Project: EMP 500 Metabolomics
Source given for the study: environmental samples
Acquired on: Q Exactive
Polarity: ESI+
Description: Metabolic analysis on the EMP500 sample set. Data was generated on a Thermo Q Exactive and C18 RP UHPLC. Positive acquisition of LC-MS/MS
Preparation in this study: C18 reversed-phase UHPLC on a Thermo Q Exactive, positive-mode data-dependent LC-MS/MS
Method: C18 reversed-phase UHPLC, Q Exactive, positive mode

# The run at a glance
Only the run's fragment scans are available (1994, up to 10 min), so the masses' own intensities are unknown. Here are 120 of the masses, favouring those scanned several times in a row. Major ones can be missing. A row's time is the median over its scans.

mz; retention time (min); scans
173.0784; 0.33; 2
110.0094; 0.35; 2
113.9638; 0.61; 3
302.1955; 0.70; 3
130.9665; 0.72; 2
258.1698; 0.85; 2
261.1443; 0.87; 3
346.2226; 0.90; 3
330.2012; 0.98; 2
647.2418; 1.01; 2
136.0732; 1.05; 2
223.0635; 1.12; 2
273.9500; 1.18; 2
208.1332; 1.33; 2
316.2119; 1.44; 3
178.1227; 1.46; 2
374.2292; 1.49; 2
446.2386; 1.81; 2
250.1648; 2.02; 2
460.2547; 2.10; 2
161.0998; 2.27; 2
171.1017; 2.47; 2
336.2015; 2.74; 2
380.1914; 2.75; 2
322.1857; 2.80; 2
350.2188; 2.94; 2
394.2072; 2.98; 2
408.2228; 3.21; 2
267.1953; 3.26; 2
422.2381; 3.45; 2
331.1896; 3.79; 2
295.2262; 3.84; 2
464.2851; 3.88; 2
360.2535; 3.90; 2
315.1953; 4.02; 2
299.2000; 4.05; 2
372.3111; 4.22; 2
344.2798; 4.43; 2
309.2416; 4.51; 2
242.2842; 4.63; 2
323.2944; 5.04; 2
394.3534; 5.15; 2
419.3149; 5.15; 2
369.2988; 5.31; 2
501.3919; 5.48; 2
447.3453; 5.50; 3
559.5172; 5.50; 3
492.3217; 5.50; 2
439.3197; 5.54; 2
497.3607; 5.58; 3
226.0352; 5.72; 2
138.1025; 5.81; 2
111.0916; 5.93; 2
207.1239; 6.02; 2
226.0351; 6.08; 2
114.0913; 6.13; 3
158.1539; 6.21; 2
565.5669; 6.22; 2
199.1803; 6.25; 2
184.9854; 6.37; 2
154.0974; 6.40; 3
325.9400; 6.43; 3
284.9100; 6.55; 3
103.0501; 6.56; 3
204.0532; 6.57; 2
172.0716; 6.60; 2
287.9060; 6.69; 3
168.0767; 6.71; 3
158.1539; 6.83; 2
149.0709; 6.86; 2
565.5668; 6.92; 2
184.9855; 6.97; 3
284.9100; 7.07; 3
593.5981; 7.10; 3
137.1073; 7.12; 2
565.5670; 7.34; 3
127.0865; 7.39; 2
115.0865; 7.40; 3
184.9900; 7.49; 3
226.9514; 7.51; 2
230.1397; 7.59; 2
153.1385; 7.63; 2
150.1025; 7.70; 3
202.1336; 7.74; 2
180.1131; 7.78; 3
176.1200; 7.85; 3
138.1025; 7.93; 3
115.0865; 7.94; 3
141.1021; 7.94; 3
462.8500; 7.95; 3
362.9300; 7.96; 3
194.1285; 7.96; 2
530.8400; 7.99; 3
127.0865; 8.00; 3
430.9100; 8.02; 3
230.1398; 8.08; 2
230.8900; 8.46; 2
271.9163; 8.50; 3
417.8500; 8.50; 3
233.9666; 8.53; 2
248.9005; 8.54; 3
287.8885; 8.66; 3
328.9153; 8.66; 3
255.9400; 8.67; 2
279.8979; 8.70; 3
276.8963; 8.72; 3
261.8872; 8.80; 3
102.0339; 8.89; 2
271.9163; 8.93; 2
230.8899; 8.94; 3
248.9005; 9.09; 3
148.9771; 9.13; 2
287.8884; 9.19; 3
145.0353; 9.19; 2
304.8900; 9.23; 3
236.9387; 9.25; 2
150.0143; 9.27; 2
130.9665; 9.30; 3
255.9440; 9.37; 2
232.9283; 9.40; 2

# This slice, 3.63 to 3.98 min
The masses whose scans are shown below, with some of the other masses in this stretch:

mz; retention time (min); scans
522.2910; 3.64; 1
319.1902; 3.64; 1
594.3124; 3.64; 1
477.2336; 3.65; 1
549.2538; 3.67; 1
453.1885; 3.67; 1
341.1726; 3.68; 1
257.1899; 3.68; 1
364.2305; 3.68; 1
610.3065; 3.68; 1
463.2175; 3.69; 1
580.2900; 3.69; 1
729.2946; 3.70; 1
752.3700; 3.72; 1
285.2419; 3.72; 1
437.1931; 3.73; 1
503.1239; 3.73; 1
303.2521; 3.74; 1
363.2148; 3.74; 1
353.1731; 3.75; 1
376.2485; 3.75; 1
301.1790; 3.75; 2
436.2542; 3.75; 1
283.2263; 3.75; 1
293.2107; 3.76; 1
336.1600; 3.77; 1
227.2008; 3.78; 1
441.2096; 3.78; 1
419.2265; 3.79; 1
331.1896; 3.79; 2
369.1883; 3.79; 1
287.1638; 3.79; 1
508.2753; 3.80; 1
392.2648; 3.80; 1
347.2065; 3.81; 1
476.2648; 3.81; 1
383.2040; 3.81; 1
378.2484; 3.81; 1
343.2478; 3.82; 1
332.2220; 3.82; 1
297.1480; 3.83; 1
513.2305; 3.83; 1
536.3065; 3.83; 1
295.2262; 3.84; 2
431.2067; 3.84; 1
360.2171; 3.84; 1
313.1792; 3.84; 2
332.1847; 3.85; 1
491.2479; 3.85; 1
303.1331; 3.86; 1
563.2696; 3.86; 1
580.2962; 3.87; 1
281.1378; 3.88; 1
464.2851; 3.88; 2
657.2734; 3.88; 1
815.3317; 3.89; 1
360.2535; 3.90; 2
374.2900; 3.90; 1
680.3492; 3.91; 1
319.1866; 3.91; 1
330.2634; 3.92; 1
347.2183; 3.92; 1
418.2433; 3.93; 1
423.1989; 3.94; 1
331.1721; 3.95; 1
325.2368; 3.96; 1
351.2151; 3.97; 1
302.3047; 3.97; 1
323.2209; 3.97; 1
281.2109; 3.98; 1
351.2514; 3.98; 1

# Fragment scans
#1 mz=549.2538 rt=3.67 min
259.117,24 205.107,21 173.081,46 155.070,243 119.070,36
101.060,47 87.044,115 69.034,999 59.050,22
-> Ion formula probably C25H41O13+. Confidence 0.80.
Peak formulas, by exact mass:
- 173.081 C8H13O4+
- 155.070 C8H11O3+
- 101.060 C5H9O2+
- 87.044 C4H7O2+
- 69.034 C4H5O+

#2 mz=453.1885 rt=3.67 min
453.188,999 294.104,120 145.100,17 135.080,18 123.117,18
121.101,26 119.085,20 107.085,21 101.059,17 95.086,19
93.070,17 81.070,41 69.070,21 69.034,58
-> Composition C24H30NaO7+; not identified further. This ion alone may not settle the call. Confidence 0.95.
Peak formulas, by exact mass:
- 453.188 precursor
- 145.100 C11H13+
- 135.080 C9H11O+
- 123.117 C9H15+
- 121.101 C9H13+
- 119.085 C9H11+
- 107.085 C8H11+
- 101.059 C5H9O2+
- 95.086 C7H11+
- 93.070 C7H9+
- 81.070 C6H9+
- 69.070 C5H9+
- 69.034 C4H5O+

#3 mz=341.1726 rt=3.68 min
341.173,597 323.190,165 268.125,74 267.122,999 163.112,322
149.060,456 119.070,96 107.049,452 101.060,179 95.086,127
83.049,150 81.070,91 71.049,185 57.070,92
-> Composition C19H26NaO4+; not identified further. This ion alone may not settle the call. Confidence 0.92.
Peak formulas, by exact mass:
- 341.173 precursor
- 163.112 C11H15O+ (loss of C8H11NaO3)
- 149.060 C9H9O2+ (loss of C10H17NaO2)
- 119.070 C5H11O3+
- 107.049 C7H7O+
- 101.060 C5H9O2+
- 95.086 C7H11+
- 83.049 C5H7O+
- 81.070 C6H9+
- 71.049 C4H7O+
- 57.070 C4H9+

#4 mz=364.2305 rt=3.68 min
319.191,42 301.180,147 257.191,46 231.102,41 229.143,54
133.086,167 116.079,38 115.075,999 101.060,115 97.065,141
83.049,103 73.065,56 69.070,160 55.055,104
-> Likely formula C17H30O7 ([M+NH4]+, ion C17H34NO7+). A better scan would help confirm this. Confidence 0.71.
Peak formulas, by exact mass:
- 229.143 C12H21O4+ (loss of C5H13NO3)
- 133.086 C6H13O3+
- 115.075 C6H11O2+
- 101.060 C5H9O2+
- 97.065 C6H9O+
- 83.049 C5H7O+
- 73.065 C4H9O+
- 69.070 C5H9+
- 55.055 C4H7+

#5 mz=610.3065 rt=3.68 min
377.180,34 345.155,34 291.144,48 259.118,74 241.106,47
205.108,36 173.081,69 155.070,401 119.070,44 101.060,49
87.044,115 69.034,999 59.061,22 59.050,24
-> Formula candidates: C27H48NO14+ 0.63. Under C27H48NO14+: peaks explained: 291.144 C13H23O7+, 259.118 C12H19O6+, 241.106 C12H17O5+, 173.081 C8H13O4+, 155.070 C8H11O3+, 119.070 C5H11O3+, 101.060 C5H9O2+, 87.044 C4H7O2+, 69.034 C4H5O+.

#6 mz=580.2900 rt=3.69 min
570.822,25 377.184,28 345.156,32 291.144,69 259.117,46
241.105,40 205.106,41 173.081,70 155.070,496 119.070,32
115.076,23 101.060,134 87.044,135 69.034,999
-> Low-mass fragments fit 87.044 C4H7O2+, 69.034 C4H5O+. Formula candidates: C33H42NO8+ 0.29.

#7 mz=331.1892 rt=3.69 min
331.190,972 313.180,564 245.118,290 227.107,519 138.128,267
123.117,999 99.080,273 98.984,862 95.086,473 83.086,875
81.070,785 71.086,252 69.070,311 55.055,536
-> Likely formula C20H26O4 ([M+H]+, ion C20H27O4+). A better scan would help confirm this. Confidence 0.73.
Peak formulas, by exact mass:
- 331.190 precursor
- 313.180 C20H25O3+ (loss of H2O)
- 245.118 C15H17O3+ (loss of C5H10O)
- 227.107 C15H15O2+ (loss of C5H12O2)
- 123.117 C9H15+
- 99.080 C6H11O+
- 95.086 C7H11+
- 83.086 C6H11+
- 81.070 C6H9+
- 71.086 C5H11+
- 69.070 C5H9+
- 55.055 C4H7+

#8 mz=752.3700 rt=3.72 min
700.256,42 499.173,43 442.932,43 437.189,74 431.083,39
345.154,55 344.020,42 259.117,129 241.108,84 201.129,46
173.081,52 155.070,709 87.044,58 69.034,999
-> Likely formula C34H54O17 ([M+NH4]+, ion C34H58NO17+). Confidence 0.88. Class: Carboxylic acids and derivatives.
Structure candidates for C34H54O17 [M+NH4]+, most likely first:
- CCOC(=O)CC(C)OC(=O)CC(C)OC(=O)CC(C)OC(=O)CC(C)OC(=O)CC(C)OC(=O)CC(C)OC(=O)CC(C)OC(=O)CC(C)O (in silico): 0.21
- none of these: 0.79
Peak formulas, by exact mass:
- 345.154 C16H25O8+
- 259.117 C12H19O6+
- 241.108 C12H17O5+
- 201.129 C14H17O+
- 173.081 C8H13O4+
- 155.070 C8H11O3+
- 87.044 C4H7O2+
- 69.034 C4H5O+

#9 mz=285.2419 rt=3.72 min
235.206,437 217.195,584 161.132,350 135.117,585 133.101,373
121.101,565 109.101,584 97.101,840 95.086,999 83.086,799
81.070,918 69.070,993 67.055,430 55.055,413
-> Composition C17H33O3+; not identified further. Confidence 1.00.
Peak formulas, by exact mass:
- 235.206 C16H27O+
- 217.195 C16H25+
- 135.117 C10H15+
- 133.101 C10H13+
- 121.101 C9H13+
- 109.101 C8H13+ (loss of C9H20O3)
- 97.101 C7H13+ (loss of C10H20O3)
- 95.086 C7H11+ (loss of C10H22O3)
- 83.086 C6H11+
- 81.070 C6H9+
- 69.070 C5H9+
- 67.055 C5H7+
- 55.055 C4H7+

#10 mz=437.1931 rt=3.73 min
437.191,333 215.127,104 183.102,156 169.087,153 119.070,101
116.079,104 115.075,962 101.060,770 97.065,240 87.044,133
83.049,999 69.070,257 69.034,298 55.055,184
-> Ion formula probably C24H30NaO6+. A better scan would help confirm this. Confidence 0.70.
Structure candidates for C24H30O6 [M+Na]+, most likely first:
- Eplerenone, COC(=O)C1CC2=CC(=O)CCC2(C)C23OC2CC2(C)C(CCC24CCC(=O)O4)C13: 0.24
- Dimethyldibenzylidene sorbitol, Cc1ccc(C2OC3COC(c4ccc(C)c(C)c4)OC3C(C(O)CO)O2)cc1C: 0.04
- none of these: 0.72
Peak formulas, by exact mass:
- 437.191 precursor
- 215.127 C11H19O4+
- 183.102 C10H15O3+
- 169.087 C9H13O3+
- 119.070 C5H11O3+
- 115.075 C6H11O2+
- 101.060 C5H9O2+
- 97.065 C6H9O+
- 87.044 C4H7O2+
- 83.049 C5H7O+
- 69.070 C5H9+
- 69.034 C4H5O+
- 55.055 C4H7+

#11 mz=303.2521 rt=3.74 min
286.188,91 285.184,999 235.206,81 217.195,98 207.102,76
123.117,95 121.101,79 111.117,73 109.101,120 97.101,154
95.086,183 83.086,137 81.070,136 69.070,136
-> Ion formula probably C17H35O4+.

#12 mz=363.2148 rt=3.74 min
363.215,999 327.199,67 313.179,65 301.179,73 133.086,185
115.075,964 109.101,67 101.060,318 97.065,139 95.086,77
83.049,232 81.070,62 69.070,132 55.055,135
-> Ion formula probably C21H31O5+. A better scan would help confirm this. Confidence 0.54.
Peak formulas, by exact mass:
- 363.215 precursor
- 313.179 C20H25O3+
- 301.179 C19H25O3+ (loss of C2H6O2)
- 115.075 C6H11O2+
- 109.101 C8H13+
- 101.060 C5H9O2+
- 97.065 C6H9O+
- 95.086 C7H11+
- 83.049 C5H7O+
- 81.070 C6H9+
- 69.070 C5H9+
- 55.055 C4H7+

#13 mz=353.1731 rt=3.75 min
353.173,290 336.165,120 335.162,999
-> Appears at about the same time as scan 7, and the two masses fit one molecule, C20H26O4, as [M+H]+ there and [M+Na]+ here. So this ion is probably C20H26NaO4+.
Peak formulas, by exact mass:
- 353.173 precursor
- 335.162 C20H24NaO3+ (loss of H2O)

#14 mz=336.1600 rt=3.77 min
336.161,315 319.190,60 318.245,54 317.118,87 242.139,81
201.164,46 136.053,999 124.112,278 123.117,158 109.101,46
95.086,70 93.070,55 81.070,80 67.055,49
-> Ion formula probably C15H27ClNO5+. Confidence 0.50.
Structure candidates for C15H26ClNO5 [M+H]+, most likely first:
- CC1(C)CC(OC(=O)CCC(=O)O)CC(C)(C)N1OCCCl (in silico): 0.15
- none of these: 0.85
Peak formulas, by exact mass:
- 336.161 precursor
- 242.139 C12H20NO4+ (loss of C3H7ClO)
- 136.053 C5H11ClNO+
- 124.112 C8H14N+
- 123.117 C9H15+
- 109.101 C8H13+
- 95.086 C7H11+
- 93.070 C7H9+
- 81.070 C6H9+
- 67.055 C5H7+

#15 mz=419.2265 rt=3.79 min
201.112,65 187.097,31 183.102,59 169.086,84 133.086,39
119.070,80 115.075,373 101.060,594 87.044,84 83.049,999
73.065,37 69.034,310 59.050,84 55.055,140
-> Likely formula C20H34O9 ([M+H]+, ion C20H35O9+). Confidence 0.82.
Peak formulas, by exact mass:
- 201.112 C10H17O4+
- 183.102 C10H15O3+
- 169.086 C9H13O3+
- 119.070 C5H11O3+
- 115.075 C6H11O2+
- 101.060 C5H9O2+
- 87.044 C4H7O2+
- 83.049 C5H7O+
- 69.034 C4H5O+
- 59.050 C3H7O+
- 55.055 C4H7+

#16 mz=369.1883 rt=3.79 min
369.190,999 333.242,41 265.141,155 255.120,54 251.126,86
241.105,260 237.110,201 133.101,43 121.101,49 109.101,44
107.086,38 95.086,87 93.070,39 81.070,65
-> Low-mass fragments fit 133.101 C10H13+, 121.101 C9H13+, 109.101 C8H13+, 107.086 C8H11+, 95.086 C7H11+, 93.070 C7H9+, 81.070 C6H9+. Formula candidates: C17H30NaO7+ 0.12.

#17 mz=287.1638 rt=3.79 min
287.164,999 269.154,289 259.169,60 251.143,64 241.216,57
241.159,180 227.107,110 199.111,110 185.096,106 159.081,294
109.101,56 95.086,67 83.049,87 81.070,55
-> Composition C18H23O3+; not identified further. Confidence 1.00.
Peak formulas, by exact mass:
- 287.164 precursor
- 269.154 C18H21O2+ (loss of H2O)
- 259.169 C17H23O2+ (loss of CO)
- 251.143 C18H19O+ (loss of 2 H2O)
- 241.159 C17H21O+ (loss of CH2O2)
- 227.107 C15H15O2+ (loss of C3H8O)
- 199.111 C14H15O+ (loss of C4H8O2)
- 185.096 C13H13O+ (loss of C5H10O2)
- 159.081 C11H11O+ (loss of C7H12O2)
- 109.101 C8H13+ (loss of C10H10O3)
- 95.086 C7H11+ (loss of C11H12O3)
- 83.049 C5H7O+
- 81.070 C6H9+

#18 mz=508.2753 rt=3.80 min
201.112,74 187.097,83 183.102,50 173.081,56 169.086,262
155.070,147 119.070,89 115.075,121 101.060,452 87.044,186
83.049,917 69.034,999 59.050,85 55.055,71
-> Likely formula C23H38O11 ([M+NH4]+, ion C23H42NO11+). Confidence 0.98.
Peak formulas, by exact mass:
- 201.112 C10H17O4+
- 187.097 C9H15O4+
- 183.102 C10H15O3+
- 173.081 C8H13O4+
- 169.086 C9H13O3+
- 155.070 C8H11O3+
- 119.070 C5H11O3+
- 115.075 C6H11O2+
- 101.060 C5H9O2+
- 87.044 C4H7O2+
- 83.049 C5H7O+
- 69.034 C4H5O+
- 59.050 C3H7O+
- 55.055 C4H7+

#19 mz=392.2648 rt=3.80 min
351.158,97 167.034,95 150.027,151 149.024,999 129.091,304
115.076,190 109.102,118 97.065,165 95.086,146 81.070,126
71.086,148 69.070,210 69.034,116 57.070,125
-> Ion formula probably C19H38NO7+. Confidence 0.51.
Peak formulas, by exact mass:
- 167.034 C8H7O4+
- 149.024 C8H5O3+
- 129.091 C7H13O2+
- 115.076 C6H11O2+
- 109.102 C8H13+
- 97.065 C6H9O+
- 95.086 C7H11+
- 81.070 C6H9+
- 71.086 C5H11+
- 69.070 C5H9+
- 69.034 C4H5O+
- 57.070 C4H9+

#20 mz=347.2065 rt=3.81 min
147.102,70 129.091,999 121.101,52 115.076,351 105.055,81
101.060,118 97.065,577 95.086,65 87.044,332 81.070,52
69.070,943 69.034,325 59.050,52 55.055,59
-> Likely formula C17H30O7 ([M+H]+, ion C17H31O7+). Confidence 0.97.
Peak formulas, by exact mass:
- 147.102 C7H15O3+
- 129.091 C7H13O2+
- 121.101 C9H13+
- 115.076 C6H11O2+
- 105.055 C4H9O3+
- 101.060 C5H9O2+
- 97.065 C6H9O+
- 95.086 C7H11+
- 87.044 C4H7O2+
- 81.070 C6H9+
- 69.070 C5H9+
- 69.034 C4H5O+
- 59.050 C3H7O+
- 55.055 C4H7+

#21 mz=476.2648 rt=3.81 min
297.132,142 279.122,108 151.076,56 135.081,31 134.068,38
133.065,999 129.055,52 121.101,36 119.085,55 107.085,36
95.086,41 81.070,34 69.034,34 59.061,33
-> Ion formula probably C26H38NO7+. Confidence 0.52.
Peak formulas, by exact mass:
- 297.132 C15H21O6+ (loss of C11H17NO)
- 279.122 C15H19O5+ (loss of C11H19NO2)
- 151.076 C9H11O2+
- 133.065 C9H9O+
- 129.055 C6H9O3+
- 119.085 C9H11+
- 95.086 C7H11+

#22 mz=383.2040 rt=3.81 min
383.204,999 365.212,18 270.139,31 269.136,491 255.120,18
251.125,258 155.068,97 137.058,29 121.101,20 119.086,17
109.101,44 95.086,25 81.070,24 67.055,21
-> Likely formula C18H32O7 ([M+Na]+, ion C18H32NaO7+). Confidence 0.96.
Structure candidates for C18H32O7 [M+Na]+, most likely first:
- CC1OC(OC2CCC(OC3CCC(O)OC3C)OC2C)CCC1O: 0.05
- Stagonosporaic acid B, CCC(C)C(O)C(=O)OC(C(=O)OC(C(=O)O)C(C)CC)C(C)CC: 0.04
- CCCC(O)CC(=O)OC(CCC)CC(=O)OC(CCC)CC(=O)O (in silico): 0.04
- none of these: 0.87
Peak formulas, by exact mass:
- 383.204 precursor
- 269.136 C12H22NaO5+ (loss of C6H10O2)
- 251.125 C12H20NaO4+ (loss of C6H12O3)
- 155.068 C6H12NaO3+
- 137.058 C6H10NaO2+
- 109.101 C8H13+
- 95.086 C7H11+
- 81.070 C6H9+
- 67.055 C5H7+

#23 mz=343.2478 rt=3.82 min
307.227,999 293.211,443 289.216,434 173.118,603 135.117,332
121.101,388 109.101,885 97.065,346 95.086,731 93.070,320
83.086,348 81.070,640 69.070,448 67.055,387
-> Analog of FA 18:2;O; mass difference +46.0055, +CH2O2. Likely C19H34O5, observed as [M+H]+. Treat the relationship as a lead only.
Peak formulas, by exact mass:
- 307.227 C19H31O3+ (loss of 2 H2O)
- 289.216 C19H29O2+ (loss of 3 H2O)
- 135.117 C10H15+
- 121.101 C9H13+
- 109.101 C8H13+
- 97.065 C6H9O+
- 95.086 C7H11+
- 93.070 C7H9+
- 83.086 C6H11+
- 81.070 C6H9+
- 69.070 C5H9+
- 67.055 C5H7+

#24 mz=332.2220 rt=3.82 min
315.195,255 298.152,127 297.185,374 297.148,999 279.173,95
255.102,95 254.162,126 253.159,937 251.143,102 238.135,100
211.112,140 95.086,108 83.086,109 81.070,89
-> Ion formula probably C20H30NO3+. Confidence 0.84.
Peak formulas, by exact mass:
- 315.195 C20H27O3+ (loss of NH3)
- 297.185 C20H25O2+ (loss of H2O + NH3)
- 253.159 C18H21O+
- 251.143 C18H19O+
- 238.135 C17H18O+•
- 95.086 C7H11+
- 83.086 C6H11+
- 81.070 C6H9+

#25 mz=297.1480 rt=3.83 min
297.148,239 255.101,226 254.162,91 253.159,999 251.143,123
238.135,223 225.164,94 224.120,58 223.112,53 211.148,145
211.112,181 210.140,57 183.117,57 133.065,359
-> Composition C19H21O3+; not identified further. Confidence 0.98.
Peak formulas, by exact mass:
- 297.148 precursor
- 255.101 C16H15O3+ (loss of C3H6)
- 253.159 C18H21O+ (loss of CO2)
- 251.143 C18H19O+ (loss of CH2O2)
- 238.135 C17H18O+•
- 225.164 C17H21+ (loss of C2O3)
- 223.112 C16H15O+ (loss of C3H6O2)
- 211.148 C16H19+ (loss of C3H2O3)
- 211.112 C15H15O+ (loss of C4H6O2)
- 183.117 C14H15+ (loss of C5H6O3)
- 133.065 C9H9O+ (loss of C10H12O2)

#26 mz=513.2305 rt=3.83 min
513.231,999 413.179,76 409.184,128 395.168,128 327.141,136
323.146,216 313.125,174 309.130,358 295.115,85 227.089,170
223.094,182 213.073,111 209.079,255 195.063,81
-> Elutes with scan 18, and together they fit one molecule, C23H38O11, as [M+NH4]+ there and [M+Na]+ here. So this ion is probably C23H38NaO11+.
Peak formulas, by exact mass:
- 513.231 precursor
- 395.168 C18H28NaO8+ (loss of C5H10O3)
- 327.141 C14H24NaO7+ (loss of C9H14O4)
- 323.146 C15H24NaO6+ (loss of C8H14O5)
- 313.125 C13H22NaO7+
- 309.130 C14H22NaO6+
- 295.115 C13H20NaO6+
- 227.089 C9H16NaO5+
- 223.094 C10H16NaO4+
- 213.073 C8H14NaO5+
- 209.079 C9H14NaO4+
- 195.063 C8H12NaO4+

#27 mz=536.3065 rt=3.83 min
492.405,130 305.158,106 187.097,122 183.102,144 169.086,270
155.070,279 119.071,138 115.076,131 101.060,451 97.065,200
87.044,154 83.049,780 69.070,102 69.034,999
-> Likely formula C25H42O11 ([M+NH4]+, ion C25H46NO11+). Confidence 0.98.
Peak formulas, by exact mass:
- 305.158 C14H25O7+
- 187.097 C9H15O4+
- 183.102 C10H15O3+
- 169.086 C9H13O3+
- 155.070 C8H11O3+
- 119.071 C5H11O3+
- 115.076 C6H11O2+
- 101.060 C5H9O2+
- 97.065 C6H9O+
- 87.044 C4H7O2+
- 83.049 C5H7O+
- 69.070 C5H9+
- 69.034 C4H5O+

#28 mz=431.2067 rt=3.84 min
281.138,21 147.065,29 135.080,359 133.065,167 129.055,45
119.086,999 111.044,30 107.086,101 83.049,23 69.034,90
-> Ion formula probably C24H31O7+. Confidence 0.58.
Peak formulas, by exact mass:
- 135.080 C9H11O+
- 133.065 C9H9O+
- 129.055 C6H9O3+
- 119.086 C9H11+
- 107.086 C8H11+
- 69.034 C4H5O+

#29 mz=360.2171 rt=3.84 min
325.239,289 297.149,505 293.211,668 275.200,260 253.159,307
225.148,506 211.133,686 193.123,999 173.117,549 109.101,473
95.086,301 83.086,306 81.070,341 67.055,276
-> Ion formula probably C21H30NO4+. Confidence 0.59.
Peak formulas, by exact mass:
- 297.149 C19H21O3+
- 293.211 C18H29O3+ (loss of C3HNO)
- 275.200 C18H27O2+ (loss of C3H3NO2)
- 253.159 C18H21O+ (loss of C3H9NO3)
- 225.148 C13H21O3+ (loss of C8H9NO)
- 211.133 C12H19O3+ (loss of C9H11NO)
- 193.123 C12H17O2+ (loss of C9H13NO2)
- 173.117 C9H17O3+ (loss of C12H13NO)
- 109.101 C8H13+
- 95.086 C7H11+
- 83.086 C6H11+
- 81.070 C6H9+
- 67.055 C5H7+

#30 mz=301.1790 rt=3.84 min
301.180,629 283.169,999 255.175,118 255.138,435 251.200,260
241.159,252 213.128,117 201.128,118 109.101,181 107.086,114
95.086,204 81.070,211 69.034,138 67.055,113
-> Composition C19H25O3+; not identified further. Confidence 0.99.
Peak formulas, by exact mass:
- 301.180 precursor
- 283.169 C19H23O2+ (loss of H2O)
- 255.175 C18H23O+ (loss of CH2O2)
- 255.138 C17H19O2+ (loss of C2H6O)
- 241.159 C17H21O+ (loss of C2H4O2)
- 213.128 C15H17O+ (loss of C4H8O2)
- 201.128 C14H17O+ (loss of C5H8O2)
- 109.101 C8H13+ (loss of C11H12O3)
- 107.086 C8H11+ (loss of C11H14O3)
- 95.086 C7H11+
- 81.070 C6H9+
- 69.034 C4H5O+
- 67.055 C5H7+

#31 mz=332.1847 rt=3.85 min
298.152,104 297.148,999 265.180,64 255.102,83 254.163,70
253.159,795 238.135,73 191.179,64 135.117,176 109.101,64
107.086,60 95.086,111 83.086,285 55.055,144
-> Ion formula probably C19H26NO4+. Confidence 0.79.
Peak formulas, by exact mass:
- 297.148 C19H21O3+ (loss of H2O + NH3)
- 265.180 C16H25O3+ (loss of C3HNO)
- 255.102 C16H15O3+
- 253.159 C18H21O+ (loss of CH5NO3)
- 191.179 C14H23+ (loss of C5H3NO4)
- 135.117 C10H15+ (loss of C9H11NO4)
- 109.101 C8H13+
- 107.086 C8H11+
- 95.086 C7H11+
- 83.086 C6H11+
- 55.055 C4H7+

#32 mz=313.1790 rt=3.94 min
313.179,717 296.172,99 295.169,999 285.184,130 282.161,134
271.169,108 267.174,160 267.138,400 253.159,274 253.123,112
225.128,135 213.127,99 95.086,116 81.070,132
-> This mass peaks at the same time as that of scan 7, and together they fit one molecule, C20H26O4, as [M+H]+ there and [M+H-H2O]+ here. The ion is then C20H25O3+.
Peak formulas, by exact mass:
- 313.179 precursor
- 295.169 C20H23O2+ (loss of H2O)
- 285.184 C19H25O2+ (loss of CO)
- 282.161 C19H22O2+•
- 271.169 C18H23O2+ (loss of C2H2O)
- 267.174 C19H23O+ (loss of CH2O2)
- 267.138 C18H19O2+ (loss of C2H6O)
- 253.159 C18H21O+ (loss of C2H4O2)
- 253.123 C17H17O2+ (loss of C3H8O)
- 225.128 C16H17O+ (loss of C4H8O2)
- 213.127 C15H17O+ (loss of C5H8O2)
- 95.086 C7H11+
- 81.070 C6H9+

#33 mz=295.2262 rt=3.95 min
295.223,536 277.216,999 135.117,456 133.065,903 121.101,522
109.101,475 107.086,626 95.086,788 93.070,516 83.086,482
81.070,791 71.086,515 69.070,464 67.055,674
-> C18H30O3, [M+H]+: FA 18:3;O or an isomer (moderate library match). Only the carbons, unsaturation and extra oxygens of the chain are known.
Peak formulas, by exact mass:
- 277.216 C18H29O2+ (loss of H2O)
- 135.117 C10H15+ (loss of C8H16O3)
- 121.101 C9H13+ (loss of C9H18O3)
- 109.101 C8H13+ (loss of C10H18O3)
- 107.086 C8H11+ (loss of C10H20O3)
- 95.086 C7H11+
- 93.070 C7H9+
- 83.086 C6H11+
- 81.070 C6H9+
- 71.086 C5H11+
- 69.070 C5H9+
- 67.055 C5H7+

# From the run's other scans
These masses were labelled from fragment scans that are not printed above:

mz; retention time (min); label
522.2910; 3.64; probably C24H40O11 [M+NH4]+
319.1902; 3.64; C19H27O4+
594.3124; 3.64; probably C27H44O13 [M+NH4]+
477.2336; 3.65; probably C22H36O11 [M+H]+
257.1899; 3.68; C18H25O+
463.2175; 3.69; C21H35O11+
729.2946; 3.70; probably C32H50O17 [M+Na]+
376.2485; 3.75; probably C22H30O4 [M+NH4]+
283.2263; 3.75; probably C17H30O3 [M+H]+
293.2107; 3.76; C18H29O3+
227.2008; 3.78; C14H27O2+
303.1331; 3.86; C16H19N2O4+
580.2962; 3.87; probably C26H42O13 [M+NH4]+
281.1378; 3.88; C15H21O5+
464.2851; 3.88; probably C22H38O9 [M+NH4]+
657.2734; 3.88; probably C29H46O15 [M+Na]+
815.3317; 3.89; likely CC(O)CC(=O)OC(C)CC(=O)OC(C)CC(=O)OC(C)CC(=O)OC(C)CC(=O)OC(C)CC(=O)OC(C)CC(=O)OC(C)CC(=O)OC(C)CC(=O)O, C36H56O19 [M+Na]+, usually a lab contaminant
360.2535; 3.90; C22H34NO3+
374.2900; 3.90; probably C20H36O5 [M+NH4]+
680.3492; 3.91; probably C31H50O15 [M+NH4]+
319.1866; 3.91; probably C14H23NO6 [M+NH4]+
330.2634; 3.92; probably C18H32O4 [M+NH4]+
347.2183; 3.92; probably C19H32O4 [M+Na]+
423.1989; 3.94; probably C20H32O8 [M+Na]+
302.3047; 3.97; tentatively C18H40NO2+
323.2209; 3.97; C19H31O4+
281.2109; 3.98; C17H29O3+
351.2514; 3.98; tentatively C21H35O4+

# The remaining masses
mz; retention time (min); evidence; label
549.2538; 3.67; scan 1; tentatively C25H41O13+
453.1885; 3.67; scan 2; probably C24H30NaO7+
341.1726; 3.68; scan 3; probably C19H26NaO4+
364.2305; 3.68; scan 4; probably C17H30O7 [M+NH4]+
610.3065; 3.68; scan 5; unknown
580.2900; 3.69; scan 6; unknown
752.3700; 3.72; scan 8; probably C34H54O17 [M+NH4]+
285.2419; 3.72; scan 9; C17H33O3+
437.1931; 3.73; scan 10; tentatively C24H30NaO6+
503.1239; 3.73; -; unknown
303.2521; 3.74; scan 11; tentatively C17H35O4+
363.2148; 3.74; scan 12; tentatively C21H31O5+
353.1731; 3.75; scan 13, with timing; probably [M+Na]+ of the molecule that gives 331.1896 (C20H26O4)
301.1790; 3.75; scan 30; C19H25O3+
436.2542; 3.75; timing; probably [M+NH4]+ of the molecule that gives 419.2265 (C20H34O9)
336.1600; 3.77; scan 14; tentatively C15H27ClNO5+
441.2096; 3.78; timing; probably [M+Na]+ of the molecule that gives 419.2265 (C20H34O9)
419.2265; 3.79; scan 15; probably C20H34O9 [M+H]+
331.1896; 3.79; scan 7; probably C20H26O4 [M+H]+
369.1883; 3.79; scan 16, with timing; probably [M+Na]+ of the molecule that gives 347.2065 (C17H30O7)
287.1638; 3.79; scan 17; C18H23O3+
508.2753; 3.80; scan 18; probably C23H38O11 [M+NH4]+
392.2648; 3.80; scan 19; tentatively C19H38NO7+
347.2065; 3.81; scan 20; probably C17H30O7 [M+H]+
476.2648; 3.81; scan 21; tentatively C26H38NO7+
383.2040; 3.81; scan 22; probably C18H32O7 [M+Na]+
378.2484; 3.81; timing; probably [M+NH4]+ of the molecule that gives 383.2040 (C18H32O7)
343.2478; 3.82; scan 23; probably C19H34O5 [M+H]+
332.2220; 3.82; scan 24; tentatively C20H30NO3+
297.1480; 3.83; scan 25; C19H21O3+
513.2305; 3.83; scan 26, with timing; probably [M+Na]+ of the molecule that gives 508.2753 (C23H38O11)
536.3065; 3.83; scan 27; probably C25H42O11 [M+NH4]+
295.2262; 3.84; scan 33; tentatively FA 18:3;O or an isomer, C18H30O3 [M+H]+
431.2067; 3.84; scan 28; tentatively C24H31O7+
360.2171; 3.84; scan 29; tentatively C21H30NO4+
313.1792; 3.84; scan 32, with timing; probably [M+H-H2O]+ of the molecule that gives 331.1896 (C20H26O4)
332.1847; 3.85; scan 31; tentatively C19H26NO4+
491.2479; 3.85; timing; probably [M+H]+ of the molecule that gives 508.2753 (C23H38O11)
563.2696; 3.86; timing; probably [M+H]+ of the molecule that gives 580.2962 (C26H42O13)
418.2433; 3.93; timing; probably [M+NH4]+ of the molecule that gives 423.1989 (C20H32O8)
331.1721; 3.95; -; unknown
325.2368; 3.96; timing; probably [M+H]+ of the molecule that gives 347.2183 (C19H32O4)
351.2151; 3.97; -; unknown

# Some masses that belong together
- At 3.79 min, 3 masses probably come from one molecule, C20H34O9: 419.2265 [M+H]+, 441.2096 [M+Na]+ and 436.2542 [M+NH4]+.
- At 3.79 min, 3 masses probably come from one molecule, C20H26O4: 331.1896 [M+H]+, 353.1731 [M+Na]+ and 313.1792 [M+H-H2O]+.
- At 3.80 min, 3 masses probably come from one molecule, C23H38O11: 508.2753 [M+NH4]+, 491.2479 [M+H]+ and 513.2305 [M+Na]+.
- At 3.81 min, 2 masses probably come from one molecule, C17H30O7: 347.2065 [M+H]+ and 369.1883 [M+Na]+.
- At 3.81 min, 2 masses probably come from one molecule, C18H32O7: 383.2040 [M+Na]+ and 378.2484 [M+NH4]+.
- At 3.87 min, 2 masses probably come from one molecule, C26H42O13: 580.2962 [M+NH4]+ and 563.2696 [M+H]+.
- At 3.92 min, 2 masses probably come from one molecule, C19H32O4: 347.2183 [M+Na]+ and 325.2368 [M+H]+.
- At 3.94 min, 2 masses probably come from one molecule, C20H32O8: 423.1989 [M+Na]+ and 418.2433 [M+NH4]+.